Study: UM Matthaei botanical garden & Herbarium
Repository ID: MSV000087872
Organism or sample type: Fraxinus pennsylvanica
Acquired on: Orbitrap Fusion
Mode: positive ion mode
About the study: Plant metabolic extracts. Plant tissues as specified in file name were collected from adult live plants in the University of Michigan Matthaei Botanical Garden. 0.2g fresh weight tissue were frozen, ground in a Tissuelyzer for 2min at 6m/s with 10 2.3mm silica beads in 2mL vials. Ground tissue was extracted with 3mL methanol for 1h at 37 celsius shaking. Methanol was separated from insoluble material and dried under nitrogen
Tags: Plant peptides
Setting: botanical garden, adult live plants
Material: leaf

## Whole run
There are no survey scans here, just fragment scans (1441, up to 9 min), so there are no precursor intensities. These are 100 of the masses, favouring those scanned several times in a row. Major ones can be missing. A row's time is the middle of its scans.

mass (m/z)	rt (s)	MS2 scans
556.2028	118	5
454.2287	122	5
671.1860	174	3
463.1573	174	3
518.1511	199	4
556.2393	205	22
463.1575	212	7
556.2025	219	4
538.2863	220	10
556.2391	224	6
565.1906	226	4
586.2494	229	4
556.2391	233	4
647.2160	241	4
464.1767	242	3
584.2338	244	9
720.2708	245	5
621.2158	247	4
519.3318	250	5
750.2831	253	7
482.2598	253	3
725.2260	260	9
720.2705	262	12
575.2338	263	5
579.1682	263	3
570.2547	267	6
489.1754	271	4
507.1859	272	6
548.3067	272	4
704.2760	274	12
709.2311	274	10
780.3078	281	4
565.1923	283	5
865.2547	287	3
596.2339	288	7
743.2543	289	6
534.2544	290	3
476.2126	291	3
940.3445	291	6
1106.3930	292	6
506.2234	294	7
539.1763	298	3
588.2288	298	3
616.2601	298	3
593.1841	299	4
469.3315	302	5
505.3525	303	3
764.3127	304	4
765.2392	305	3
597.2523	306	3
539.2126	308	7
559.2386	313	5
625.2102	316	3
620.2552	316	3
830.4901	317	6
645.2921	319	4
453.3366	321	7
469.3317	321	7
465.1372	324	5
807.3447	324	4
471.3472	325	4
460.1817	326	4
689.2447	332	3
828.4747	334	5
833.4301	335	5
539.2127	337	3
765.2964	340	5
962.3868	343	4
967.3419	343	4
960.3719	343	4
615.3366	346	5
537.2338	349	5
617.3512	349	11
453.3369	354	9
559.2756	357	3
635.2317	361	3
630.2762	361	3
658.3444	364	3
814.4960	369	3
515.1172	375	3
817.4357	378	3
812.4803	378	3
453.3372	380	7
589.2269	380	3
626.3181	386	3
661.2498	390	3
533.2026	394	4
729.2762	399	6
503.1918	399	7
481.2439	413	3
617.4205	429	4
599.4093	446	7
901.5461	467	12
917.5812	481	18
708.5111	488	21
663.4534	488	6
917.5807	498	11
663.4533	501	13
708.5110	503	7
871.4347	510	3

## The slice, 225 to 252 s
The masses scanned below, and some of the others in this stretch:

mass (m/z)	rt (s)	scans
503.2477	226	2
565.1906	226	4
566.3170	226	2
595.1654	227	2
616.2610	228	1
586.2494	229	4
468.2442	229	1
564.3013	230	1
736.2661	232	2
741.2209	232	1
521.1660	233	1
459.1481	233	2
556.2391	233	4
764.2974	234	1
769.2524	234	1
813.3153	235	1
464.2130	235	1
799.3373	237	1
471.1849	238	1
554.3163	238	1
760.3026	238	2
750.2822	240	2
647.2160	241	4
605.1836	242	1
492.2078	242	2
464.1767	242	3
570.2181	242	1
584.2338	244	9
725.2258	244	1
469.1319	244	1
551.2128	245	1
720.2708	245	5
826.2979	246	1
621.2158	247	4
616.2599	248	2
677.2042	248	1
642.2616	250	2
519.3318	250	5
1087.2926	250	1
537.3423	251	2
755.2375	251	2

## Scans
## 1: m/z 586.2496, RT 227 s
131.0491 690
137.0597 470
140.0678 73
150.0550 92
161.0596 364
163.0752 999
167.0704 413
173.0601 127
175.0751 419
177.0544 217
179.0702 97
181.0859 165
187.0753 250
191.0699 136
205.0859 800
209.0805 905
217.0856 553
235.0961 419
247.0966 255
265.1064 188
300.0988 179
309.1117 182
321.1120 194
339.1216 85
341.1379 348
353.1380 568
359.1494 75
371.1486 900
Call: [M+NH4]+ of C27H36O13; a weak lead is COc1cc(C=CCO)ccc1OC(CO)C(OC1OC(CO)C(O)C(O)C1O)c1cc(OC)c(O)c(OC)c1 or something close to it.
Fragment ions: 359.1494: C20H23O6+ | 321.1120: C20H17O4+ | 309.1117: C19H17O4+ | 300.0988: C17H16O5+• | 265.1064: C14H17O5+ | 247.0966: C14H15O4+ | 235.0961: C13H15O4+ | 217.0856: C13H13O3+ | 209.0805: C11H13O4+ | 205.0859: C12H13O3+ | 191.0699: C11H11O3+ | 187.0753: C12H11O2+ | 181.0859: C10H13O3+ | 179.0702: C10H11O3+ | 177.0544: C10H9O3+ | 175.0751: C11H11O2+ | 173.0601: C11H9O2+ | 167.0704: C9H11O3+ | 163.0752: C10H11O2+ | 161.0596: C10H9O2+ | 150.0550: C8H8NO2+ | 137.0597: C8H9O2+ | 131.0491: C9H7O+
Ranked candidates for C27H36O13 [M+NH4]+: 15% COc1cc(C=CCO)ccc1OC(CO)C(OC1OC(CO)C(O)C(O)C1O)c1cc(OC)c(O)c(OC)c1 | 7% COc1cc(C=CCO)ccc1OC(CO)C(O)c1cc(OC)c(OC2OC(CO)C(O)C(O)C2O)c(OC)c1 | 4% Guaiacylglycerol beta-sinapyl ether 7-O-glucoside, COc1cc(C(OC2OC(CO)C(O)C(O)C2O)C(CO)Oc2c(OC)cc(C=CCO)cc2OC)ccc1O | 3% Citrusin B, COc1cc(C(O)C(CO)Oc2c(OC)cc(C=CCO)cc2OC)ccc1OC1OC(CO)C(O)C(O)C1O | 71% not listed

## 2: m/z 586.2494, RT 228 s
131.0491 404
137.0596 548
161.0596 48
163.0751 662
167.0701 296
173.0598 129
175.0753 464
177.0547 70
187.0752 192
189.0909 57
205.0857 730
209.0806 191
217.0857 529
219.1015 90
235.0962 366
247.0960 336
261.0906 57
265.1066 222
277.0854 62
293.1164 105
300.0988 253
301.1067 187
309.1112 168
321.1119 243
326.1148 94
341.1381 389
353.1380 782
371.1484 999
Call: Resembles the [M+NH4]+ spectrum of Olivil 4'-O-glucoside (COc1cc(C2OCC(O)(Cc3ccc(OC4OC(CO)C(O)C(O)C4O)c(OC)c3)C2CO)ccc1O, m/z 556.2389); the precursor differs by +CH2O. Ion C27H40NO13+, neutral C27H36O13. The formula is firmer than the structure.
Fragment ions: 321.1119: C20H17O4+ | 309.1112: C19H17O4+ | 300.0988: C17H16O5+• | 293.1164: C19H17O3+ | 277.0854: C18H13O3+ | 261.0906: C18H13O2+ | 247.0960: C14H15O4+ | 235.0962: C13H15O4+ | 219.1015: C13H15O3+ | 217.0857: C13H13O3+ | 209.0806: C11H13O4+ | 205.0857: C12H13O3+ | 189.0909: C12H13O2+ | 187.0752: C12H11O2+ | 177.0547: C10H9O3+ | 175.0753: C11H11O2+ | 167.0701: C9H11O3+ | 163.0751: C10H11O2+ | 161.0596: C10H9O2+ | 137.0596: C8H9O2+ | 131.0491: C9H7O+

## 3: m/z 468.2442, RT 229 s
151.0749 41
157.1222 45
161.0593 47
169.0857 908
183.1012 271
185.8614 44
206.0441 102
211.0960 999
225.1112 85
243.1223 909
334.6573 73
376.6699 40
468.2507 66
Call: Ion C20H38NO11+, likely [M+NH4]+ of C20H34O11; structure open. This scan alone may not settle the call.
Fragment ions: 243.1223: C12H19O5+ | 225.1112: C12H17O4+ | 211.0960: C11H15O4+ | 206.0441: C10H8NO4+ | 183.1012: C10H15O3+ | 169.0857: C9H13O3+ | 161.0593: C10H9O2+ | 157.1222: C9H17O2+ | 151.0749: C9H11O2+

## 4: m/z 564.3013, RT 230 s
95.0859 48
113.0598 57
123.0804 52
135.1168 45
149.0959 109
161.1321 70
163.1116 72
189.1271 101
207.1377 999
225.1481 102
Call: Ion C26H46NO12+, likely [M+NH4]+ of C26H42O12; structure open.
Fragment ions: 225.1481: C13H21O3+ | 207.1377: C13H19O2+ | 189.1271: C13H17O+ | 163.1116: C11H15O+ | 161.1321: C12H17+ | 149.0959: C10H13O+ | 135.1168: C10H15+ | 123.0804: C8H11O+ | 113.0598: C6H9O2+ | 95.0859: C7H11+

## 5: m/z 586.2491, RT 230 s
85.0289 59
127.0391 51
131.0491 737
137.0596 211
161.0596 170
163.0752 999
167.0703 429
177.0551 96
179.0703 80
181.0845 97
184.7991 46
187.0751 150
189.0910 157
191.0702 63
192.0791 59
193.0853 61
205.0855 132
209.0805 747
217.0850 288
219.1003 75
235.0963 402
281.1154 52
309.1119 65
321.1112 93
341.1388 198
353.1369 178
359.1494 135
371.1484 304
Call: [M+NH4]+ of C27H36O13; a weak lead is COc1cc(C=CCO)ccc1OC(CO)C(OC1OC(CO)C(O)C(O)C1O)c1cc(OC)c(O)c(OC)c1 or something close to it.
Fragment ions: 359.1494: C20H23O6+ | 321.1112: C20H17O4+ | 309.1119: C19H17O4+ | 235.0963: C13H15O4+ | 219.1003: C13H15O3+ | 217.0850: C13H13O3+ | 209.0805: C11H13O4+ | 205.0855: C12H13O3+ | 193.0853: C11H13O3+ | 191.0702: C11H11O3+ | 189.0910: C12H13O2+ | 187.0751: C12H11O2+ | 179.0703: C10H11O3+ | 177.0551: C10H9O3+ | 167.0703: C9H11O3+ | 163.0752: C10H11O2+ | 161.0596: C10H9O2+ | 137.0596: C8H9O2+ | 131.0491: C9H7O+ | 127.0391: C6H7O3+ | 85.0289: C4H5O2+
Ranked candidates for C27H36O13 [M+NH4]+: 15% COc1cc(C=CCO)ccc1OC(CO)C(OC1OC(CO)C(O)C(O)C1O)c1cc(OC)c(O)c(OC)c1 | 7% COc1cc(C=CCO)ccc1OC(CO)C(O)c1cc(OC)c(OC2OC(CO)C(O)C(O)C2O)c(OC)c1 | 4% Guaiacylglycerol beta-sinapyl ether 7-O-glucoside, COc1cc(C(OC2OC(CO)C(O)C(O)C2O)C(CO)Oc2c(OC)cc(C=CCO)cc2OC)ccc1O | 3% Citrusin B, COc1cc(C(O)C(CO)Oc2c(OC)cc(C=CCO)cc2OC)ccc1OC1OC(CO)C(O)C(O)C1O | 71% not listed

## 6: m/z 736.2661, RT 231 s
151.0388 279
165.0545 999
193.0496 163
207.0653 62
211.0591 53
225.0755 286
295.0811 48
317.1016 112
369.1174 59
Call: Ion C31H46NO19+, likely [M+NH4]+ of C31H42O19; structure open.
Fragment ions: 369.1174: C17H21O9+ | 317.1016: C17H17O6+ | 295.0811: C14H15O7+ | 225.0755: C11H13O5+ | 211.0591: C10H11O5+ | 207.0653: C11H11O4+ | 193.0496: C10H9O4+ | 165.0545: C9H9O3+ | 151.0388: C8H7O3+

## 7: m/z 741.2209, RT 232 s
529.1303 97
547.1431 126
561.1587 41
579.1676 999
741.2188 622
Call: Elutes with scan 6, and the two masses fit one molecule, C31H42O19, as [M+NH4]+ there and [M+Na]+ here. So this ion is probably C31H42NaO19+.
Fragment ions: 741.2188: C31H42NaO19+ precursor | 579.1676: C25H32NaO14+ | 561.1587: C25H30NaO13+ | 547.1431: C24H28NaO13+ | 529.1303: C24H26NaO12+

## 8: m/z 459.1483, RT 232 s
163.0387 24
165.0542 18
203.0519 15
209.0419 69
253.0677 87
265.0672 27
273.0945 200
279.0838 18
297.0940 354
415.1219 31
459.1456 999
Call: Ion C18H28NaO12+, likely [M+Na]+ of C18H28O12; structure open.
Fragment ions: 459.1456: C18H28NaO12+ precursor | 297.0940: C12H18NaO7+ | 279.0838: C12H16NaO6+ | 273.0945: C10H18NaO7+ | 265.0672: C11H14NaO6+ | 253.0677: C10H14NaO6+ | 209.0419: C8H10NaO5+ | 203.0519: C6H12NaO6+ | 165.0542: C9H9O3+ | 163.0387: C9H7O3+

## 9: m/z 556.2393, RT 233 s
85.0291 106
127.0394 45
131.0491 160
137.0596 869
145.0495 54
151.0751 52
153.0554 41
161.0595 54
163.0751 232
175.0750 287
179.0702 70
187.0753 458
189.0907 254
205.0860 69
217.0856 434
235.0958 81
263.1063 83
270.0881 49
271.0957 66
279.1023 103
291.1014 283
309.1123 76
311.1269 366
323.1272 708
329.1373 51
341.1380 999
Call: Composition C26H38NO12+; not identified further. Class: Lignan glycosides.
Fragment ions: 329.1373: C19H21O5+ | 291.1014: C19H15O3+ | 279.1023: C18H15O3+ | 271.0957: C16H15O4+ | 263.1063: C18H15O2+ | 235.0958: C13H15O4+ | 217.0856: C13H13O3+ | 205.0860: C12H13O3+ | 189.0907: C12H13O2+ | 187.0753: C12H11O2+ | 179.0702: C10H11O3+ | 175.0750: C11H11O2+ | 163.0751: C10H11O2+ | 161.0595: C10H9O2+ | 153.0554: C8H9O3+ | 151.0751: C9H11O2+ | 145.0495: C6H9O4+ | 137.0596: C8H9O2+ | 131.0491: C9H7O+ | 127.0394: C6H7O3+ | 85.0291: C4H5O2+

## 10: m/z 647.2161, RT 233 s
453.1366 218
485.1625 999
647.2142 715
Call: Tentative composition C26H40NaO17+.
Fragment ions: 647.2142: C26H40NaO17+ precursor | 485.1625: C20H30NaO12+ | 453.1366: C19H26NaO11+

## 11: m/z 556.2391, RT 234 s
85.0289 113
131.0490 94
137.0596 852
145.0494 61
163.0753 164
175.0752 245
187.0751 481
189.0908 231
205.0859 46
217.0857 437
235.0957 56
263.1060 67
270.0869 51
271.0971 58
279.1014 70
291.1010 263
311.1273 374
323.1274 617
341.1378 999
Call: Composition C26H38NO12+; not identified further.
Fragment ions: 291.1010: C19H15O3+ | 279.1014: C18H15O3+ | 271.0971: C16H15O4+ | 263.1060: C18H15O2+ | 235.0957: C13H15O4+ | 217.0857: C13H13O3+ | 205.0859: C12H13O3+ | 189.0908: C12H13O2+ | 187.0751: C12H11O2+ | 175.0752: C11H11O2+ | 163.0753: C10H11O2+ | 145.0494: C6H9O4+ | 137.0596: C8H9O2+ | 131.0490: C9H7O+ | 85.0289: C4H5O2+

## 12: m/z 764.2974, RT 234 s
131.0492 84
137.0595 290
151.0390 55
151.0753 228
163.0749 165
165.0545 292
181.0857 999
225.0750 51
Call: Tentative composition C33H50NO19+.
Fragment ions: 225.0750: C11H13O5+ | 181.0857: C10H13O3+ | 165.0545: C9H9O3+ | 163.0749: C10H11O2+ | 151.0753: C9H11O2+ | 151.0390: C8H7O3+ | 137.0595: C8H9O2+ | 131.0492: C9H7O+

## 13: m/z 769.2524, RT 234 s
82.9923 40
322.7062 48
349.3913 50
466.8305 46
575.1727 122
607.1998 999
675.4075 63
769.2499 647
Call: Tentative composition C33H46NaO19+.
Fragment ions: 769.2499: C33H46NaO19+ precursor | 607.1998: C27H36NaO14+ | 575.1727: C26H32NaO13+

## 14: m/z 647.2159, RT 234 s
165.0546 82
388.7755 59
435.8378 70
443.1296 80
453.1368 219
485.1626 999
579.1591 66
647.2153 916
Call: Tentative composition C26H40NaO17+.
Fragment ions: 647.2153: C26H40NaO17+ precursor | 485.1626: C20H30NaO12+ | 453.1368: C19H26NaO11+ | 165.0546: C9H9O3+

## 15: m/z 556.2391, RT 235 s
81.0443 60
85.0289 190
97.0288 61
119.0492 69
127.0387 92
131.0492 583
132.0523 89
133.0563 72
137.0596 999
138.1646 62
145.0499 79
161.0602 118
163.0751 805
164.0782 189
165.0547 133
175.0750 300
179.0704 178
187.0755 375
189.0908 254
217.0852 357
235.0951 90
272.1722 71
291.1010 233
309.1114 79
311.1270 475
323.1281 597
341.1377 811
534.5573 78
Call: [M+NH4]+ of C26H34O12; probably COc1cc(C(O)C2COC(c3ccc(OC4OC(CO)C(O)C(O)C4O)c(OC)c3)C2CO)ccc1O or a near isomer. Class: Lignan glycosides.
Fragment ions: 291.1010: C19H15O3+ | 217.0852: C13H13O3+ | 189.0908: C12H13O2+ | 187.0755: C12H11O2+ | 179.0704: C10H11O3+ | 175.0750: C11H11O2+ | 165.0547: C9H9O3+ | 163.0751: C10H11O2+ | 161.0602: C10H9O2+ | 145.0499: C6H9O4+ | 137.0596: C8H9O2+ | 131.0492: C9H7O+ | 127.0387: C6H7O3+ | 119.0492: C8H7O+ | 97.0288: C5H5O2+ | 85.0289: C4H5O2+
Ranked candidates for C26H34O12 [M+NH4]+: 8% olivil 4-O-glucopyranoside, COc1cc(CC2(O)COC(c3ccc(OC4OC(CO)C(O)C(O)C4O)c(OC)c3)C2CO)ccc1O | 8% COc1cc(C(O)C2COC(c3ccc(OC4OC(CO)C(O)C(O)C4O)c(OC)c3)C2CO)ccc1O | 6% Olivil 4'-O-glucoside, COc1cc(C2OCC(O)(Cc3ccc(OC4OC(CO)C(O)C(O)C4O)c(OC)c3)C2CO)ccc1O | 5% COc1cc2c(cc1O)CC(O)(CO)C(CO)C2c1ccc(OC2OC(CO)C(O)C(O)C2O)c(OC)c1 | 4% Tanegoside (Not validated), COc1cc(C2OCC(C(OC3OC(CO)C(O)C(O)C3O)c3ccc(O)c(OC)c3)C2CO)ccc1O | 69% not listed

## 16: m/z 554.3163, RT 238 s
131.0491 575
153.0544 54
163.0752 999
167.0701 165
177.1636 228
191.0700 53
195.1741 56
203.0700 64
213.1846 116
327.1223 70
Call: Ion C25H48NO12+, likely [M+NH4]+ of C25H44O12; structure open. This scan alone may not settle the call.
Fragment ions: 213.1846: C13H25O2+ | 203.0700: C12H11O3+ | 195.1741: C13H23O+ | 191.0700: C11H11O3+ | 177.1636: C13H21+ | 167.0701: C9H11O3+ | 163.0752: C10H11O2+ | 153.0544: C8H9O3+ | 131.0491: C9H7O+

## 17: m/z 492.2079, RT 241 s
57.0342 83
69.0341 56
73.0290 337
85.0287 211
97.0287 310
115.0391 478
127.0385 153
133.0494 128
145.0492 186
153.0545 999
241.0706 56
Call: Ion C21H34NO12+, likely [M+NH4]+ of C21H30O12; structure open.
Fragment ions: 241.0706: C11H13O6+ | 153.0545: C8H9O3+ | 145.0492: C6H9O4+ | 133.0494: C5H9O4+ | 127.0385: C6H7O3+ | 115.0391: C5H7O3+ | 97.0287: C5H5O2+ | 85.0287: C4H5O2+ | 73.0290: C3H5O2+ | 69.0341: C4H5O+ | 57.0342: C3H5O+

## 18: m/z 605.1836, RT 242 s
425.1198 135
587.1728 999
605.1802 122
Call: Ion C27H34NaO14+, likely [M+Na]+ of C27H34O14; structure open.
Fragment ions: 605.1802: C27H34NaO14+ precursor | 587.1728: C27H32NaO13+ | 425.1198: C21H22NaO8+
Ranked candidates for C27H34O14 [M+Na]+: 44% O=C(CCc1ccccc1)c1c(O)c(C2OC(CO)C(O)C(O)C2O)c(O)c(C2OC(CO)C(O)C(O)C2O)c1O | 56% not listed

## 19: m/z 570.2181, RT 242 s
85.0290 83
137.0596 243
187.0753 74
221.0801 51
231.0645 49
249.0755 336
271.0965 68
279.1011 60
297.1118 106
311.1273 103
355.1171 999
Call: Ion C26H36NO13+, likely [M+NH4]+ of C26H32O13; structure open. Some main peaks are unassigned, so the spectrum may be mixed.

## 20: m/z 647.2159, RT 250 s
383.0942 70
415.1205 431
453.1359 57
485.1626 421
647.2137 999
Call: Ion C26H40NaO17+, likely [M+Na]+ of C26H40O17; structure open.
Fragment ions: 647.2137: C26H40NaO17+ precursor | 485.1626: C20H30NaO12+ | 453.1359: C19H26NaO11+ | 415.1205: C16H24NaO11+ | 383.0942: C15H20NaO10+

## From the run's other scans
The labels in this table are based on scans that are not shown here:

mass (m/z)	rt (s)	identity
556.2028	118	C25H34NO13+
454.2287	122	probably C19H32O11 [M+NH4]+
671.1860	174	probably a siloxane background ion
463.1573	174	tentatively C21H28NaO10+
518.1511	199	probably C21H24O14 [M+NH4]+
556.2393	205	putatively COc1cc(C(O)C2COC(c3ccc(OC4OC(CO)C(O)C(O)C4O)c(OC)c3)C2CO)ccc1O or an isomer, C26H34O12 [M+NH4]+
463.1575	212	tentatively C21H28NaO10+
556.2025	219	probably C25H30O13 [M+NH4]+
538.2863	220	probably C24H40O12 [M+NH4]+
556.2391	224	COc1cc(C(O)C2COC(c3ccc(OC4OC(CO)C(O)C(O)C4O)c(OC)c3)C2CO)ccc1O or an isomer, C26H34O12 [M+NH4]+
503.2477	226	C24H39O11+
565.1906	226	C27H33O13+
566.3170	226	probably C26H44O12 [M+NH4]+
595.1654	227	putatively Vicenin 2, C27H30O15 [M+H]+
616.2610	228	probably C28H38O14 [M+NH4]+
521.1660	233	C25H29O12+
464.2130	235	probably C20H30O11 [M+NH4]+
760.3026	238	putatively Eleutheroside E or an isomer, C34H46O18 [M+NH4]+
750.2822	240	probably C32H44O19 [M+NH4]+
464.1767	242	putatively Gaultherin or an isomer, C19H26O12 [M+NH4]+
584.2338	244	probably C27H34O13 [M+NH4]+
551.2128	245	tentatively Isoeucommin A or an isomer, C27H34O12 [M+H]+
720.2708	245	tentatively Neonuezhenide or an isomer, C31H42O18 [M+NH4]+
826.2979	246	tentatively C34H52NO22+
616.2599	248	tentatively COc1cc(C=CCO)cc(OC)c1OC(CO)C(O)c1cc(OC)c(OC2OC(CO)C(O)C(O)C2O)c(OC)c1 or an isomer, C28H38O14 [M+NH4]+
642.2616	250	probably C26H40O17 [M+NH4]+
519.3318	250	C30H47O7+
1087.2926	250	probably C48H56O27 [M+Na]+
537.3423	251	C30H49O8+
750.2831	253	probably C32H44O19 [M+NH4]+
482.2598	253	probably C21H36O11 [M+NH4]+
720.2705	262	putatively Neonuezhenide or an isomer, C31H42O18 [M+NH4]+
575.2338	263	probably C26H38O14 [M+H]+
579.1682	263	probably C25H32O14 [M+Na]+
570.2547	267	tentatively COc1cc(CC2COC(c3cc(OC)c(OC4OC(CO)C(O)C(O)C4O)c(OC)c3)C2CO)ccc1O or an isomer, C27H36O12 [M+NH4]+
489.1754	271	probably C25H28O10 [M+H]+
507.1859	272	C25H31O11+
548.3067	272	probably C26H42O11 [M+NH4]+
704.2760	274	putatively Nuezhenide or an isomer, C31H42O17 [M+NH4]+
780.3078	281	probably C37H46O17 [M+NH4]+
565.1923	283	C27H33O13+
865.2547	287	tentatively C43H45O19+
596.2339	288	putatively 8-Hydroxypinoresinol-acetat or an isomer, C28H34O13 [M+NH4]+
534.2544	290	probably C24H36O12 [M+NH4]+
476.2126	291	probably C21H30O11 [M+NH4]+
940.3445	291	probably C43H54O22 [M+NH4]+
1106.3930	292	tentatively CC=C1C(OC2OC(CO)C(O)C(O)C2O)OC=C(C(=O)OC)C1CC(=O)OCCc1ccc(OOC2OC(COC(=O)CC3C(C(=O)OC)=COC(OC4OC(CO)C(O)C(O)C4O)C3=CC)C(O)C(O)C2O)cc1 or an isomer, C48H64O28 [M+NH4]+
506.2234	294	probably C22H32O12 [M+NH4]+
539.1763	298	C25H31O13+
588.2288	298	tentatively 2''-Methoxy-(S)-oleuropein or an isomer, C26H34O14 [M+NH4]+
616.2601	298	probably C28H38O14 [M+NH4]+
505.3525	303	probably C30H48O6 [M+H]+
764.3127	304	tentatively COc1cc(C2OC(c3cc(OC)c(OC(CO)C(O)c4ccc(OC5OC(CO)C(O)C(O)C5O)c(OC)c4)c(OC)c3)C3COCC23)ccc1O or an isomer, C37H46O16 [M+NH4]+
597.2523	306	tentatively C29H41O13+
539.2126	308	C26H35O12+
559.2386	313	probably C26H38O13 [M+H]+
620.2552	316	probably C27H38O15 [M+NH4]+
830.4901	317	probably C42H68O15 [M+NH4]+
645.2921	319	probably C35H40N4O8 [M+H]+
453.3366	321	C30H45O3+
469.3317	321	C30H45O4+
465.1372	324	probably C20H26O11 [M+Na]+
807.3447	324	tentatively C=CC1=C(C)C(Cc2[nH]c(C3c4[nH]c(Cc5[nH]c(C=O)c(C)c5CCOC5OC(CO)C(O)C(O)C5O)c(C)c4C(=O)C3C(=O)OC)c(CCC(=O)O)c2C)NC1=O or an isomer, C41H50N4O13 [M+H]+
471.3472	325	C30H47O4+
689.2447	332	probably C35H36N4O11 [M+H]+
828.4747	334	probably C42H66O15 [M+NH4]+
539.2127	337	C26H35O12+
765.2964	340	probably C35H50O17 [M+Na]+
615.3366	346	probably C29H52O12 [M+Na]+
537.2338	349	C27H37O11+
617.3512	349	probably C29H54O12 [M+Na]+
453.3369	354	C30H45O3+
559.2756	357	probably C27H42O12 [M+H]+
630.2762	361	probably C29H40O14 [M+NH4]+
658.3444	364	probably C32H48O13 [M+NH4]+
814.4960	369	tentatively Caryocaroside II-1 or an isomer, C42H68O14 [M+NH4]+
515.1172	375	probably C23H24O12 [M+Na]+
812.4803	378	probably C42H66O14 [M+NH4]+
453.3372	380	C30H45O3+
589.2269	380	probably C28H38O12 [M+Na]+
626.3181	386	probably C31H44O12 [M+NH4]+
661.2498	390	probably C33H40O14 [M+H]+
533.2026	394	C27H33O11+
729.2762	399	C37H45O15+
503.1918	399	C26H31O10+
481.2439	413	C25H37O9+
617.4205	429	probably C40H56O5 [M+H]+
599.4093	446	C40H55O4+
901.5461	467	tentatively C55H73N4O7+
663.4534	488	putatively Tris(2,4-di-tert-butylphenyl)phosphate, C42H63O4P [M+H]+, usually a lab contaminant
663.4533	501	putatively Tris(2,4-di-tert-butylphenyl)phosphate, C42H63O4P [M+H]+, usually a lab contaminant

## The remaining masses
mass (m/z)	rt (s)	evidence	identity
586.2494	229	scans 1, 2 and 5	tentatively COc1cc(C=CCO)ccc1OC(CO)C(OC1OC(CO)C(O)C(O)C1O)c1cc(OC)c(O)c(OC)c1 or an isomer, C27H36O13 [M+NH4]+
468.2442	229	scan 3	probably C20H34O11 [M+NH4]+
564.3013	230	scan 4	probably C26H42O12 [M+NH4]+
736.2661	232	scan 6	probably C31H42O19 [M+NH4]+
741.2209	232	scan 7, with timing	probably [M+Na]+ of the molecule that gives 736.2661 (C31H42O19)
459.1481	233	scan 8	probably C18H28O12 [M+Na]+
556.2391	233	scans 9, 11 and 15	likely COc1cc(C(O)C2COC(c3ccc(OC4OC(CO)C(O)C(O)C4O)c(OC)c3)C2CO)ccc1O or an isomer, C26H34O12 [M+NH4]+
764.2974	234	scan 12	tentatively C33H50NO19+
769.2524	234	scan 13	tentatively C33H46NaO19+
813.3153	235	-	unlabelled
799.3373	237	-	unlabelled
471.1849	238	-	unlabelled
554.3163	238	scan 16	probably C25H44O12 [M+NH4]+
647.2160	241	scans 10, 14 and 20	probably C26H40O17 [M+Na]+
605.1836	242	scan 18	probably C27H34O14 [M+Na]+
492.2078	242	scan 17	probably C21H30O12 [M+NH4]+
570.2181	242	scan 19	probably C26H32O13 [M+NH4]+ (the spectrum may be mixed)
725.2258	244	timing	probably [M+Na]+ of the molecule that gives 720.2708 (tentatively Neonuezhenide or an isomer)
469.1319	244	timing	probably [M+Na]+ of the molecule that gives 464.1767 (putatively Gaultherin or an isomer)
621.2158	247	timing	probably [M+Na]+ of the molecule that gives 616.2599 (C28H38O14)
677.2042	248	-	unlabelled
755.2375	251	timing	probably [M+Na]+ of the molecule that gives 750.2831 (C32H44O19)
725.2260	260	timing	probably [M+Na]+ of the molecule that gives 720.2705 (putatively Neonuezhenide or an isomer)
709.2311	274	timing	probably [M+Na]+ of the molecule that gives 704.2760 (putatively Nuezhenide or an isomer)
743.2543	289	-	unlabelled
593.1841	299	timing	probably [M+Na]+ of the molecule that gives 588.2288 (tentatively 2''-Methoxy-(S)-oleuropein or an isomer)
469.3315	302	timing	probably [M+H-2H2O]+ of the molecule that gives 505.3525 (C30H48O6)
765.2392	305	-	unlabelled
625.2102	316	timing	probably [M+Na]+ of the molecule that gives 620.2552 (C27H38O15)
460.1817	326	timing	probably [M+NH4]+ of the molecule that gives 465.1372 (C20H26O11)
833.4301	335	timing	probably [M+Na]+ of the molecule that gives 828.4747 (C42H66O15)
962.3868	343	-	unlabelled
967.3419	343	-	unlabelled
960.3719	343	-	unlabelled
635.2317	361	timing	probably [M+Na]+ of the molecule that gives 630.2762 (C29H40O14)
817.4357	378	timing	probably [M+Na]+ of the molecule that gives 812.4803 (C42H66O14)
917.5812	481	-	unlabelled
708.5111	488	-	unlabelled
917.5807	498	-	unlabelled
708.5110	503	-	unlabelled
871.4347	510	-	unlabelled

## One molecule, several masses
- At 232 s, 2 masses probably come from one molecule, C31H42O19: 736.2661 [M+NH4]+ and 741.2209 [M+Na]+.
- At 242 s, 2 masses probably come from one molecule, putatively Gaultherin or an isomer (C19H26O12): 464.1767 [M+NH4]+ and 469.1319 [M+Na]+.
- At 245 s, 2 masses probably come from one molecule, tentatively Neonuezhenide or an isomer (C31H42O18): 720.2708 [M+NH4]+ and 725.2258 [M+Na]+.
- At 248 s, 2 masses probably come from one molecule, tentatively COc1cc(C=CCO)cc(OC)c1OC(CO)C(O)c1cc(OC)c(OC2OC(CO)C(O)C(O)C2O)c(OC)c1 or an isomer (C28H38O14): 616.2599 [M+NH4]+ and 621.2158 [M+Na]+.
- At 253 s, 2 masses probably come from one molecule, C32H44O19: 750.2831 [M+NH4]+ and 755.2375 [M+Na]+.
- At 262 s, 2 masses probably come from one molecule, putatively Neonuezhenide or an isomer (C31H42O18): 720.2705 [M+NH4]+ and 725.2260 [M+Na]+.
- At 274 s, 2 masses probably come from one molecule, putatively Nuezhenide or an isomer (C31H42O17): 704.2760 [M+NH4]+ and 709.2311 [M+Na]+.
- At 298 s, 2 masses probably come from one molecule, tentatively 2''-Methoxy-(S)-oleuropein or an isomer (C26H34O14): 588.2288 [M+NH4]+ and 593.1841 [M+Na]+.
- At 303 s, 2 masses probably come from one molecule, C30H48O6: 505.3525 [M+H]+ and 469.3315 [M+H-2H2O]+.
- At 316 s, 2 masses probably come from one molecule, C27H38O15: 620.2552 [M+NH4]+ and 625.2102 [M+Na]+.
- At 324 s, 2 masses probably come from one molecule, C20H26O11: 465.1372 [M+Na]+ and 460.1817 [M+NH4]+.
- At 334 s, 2 masses probably come from one molecule, C42H66O15: 828.4747 [M+NH4]+ and 833.4301 [M+Na]+.
- At 361 s, 2 masses probably come from one molecule, C29H40O14: 630.2762 [M+NH4]+ and 635.2317 [M+Na]+.
- At 378 s, 2 masses probably come from one molecule, C42H66O14: 812.4803 [M+NH4]+ and 817.4357 [M+Na]+.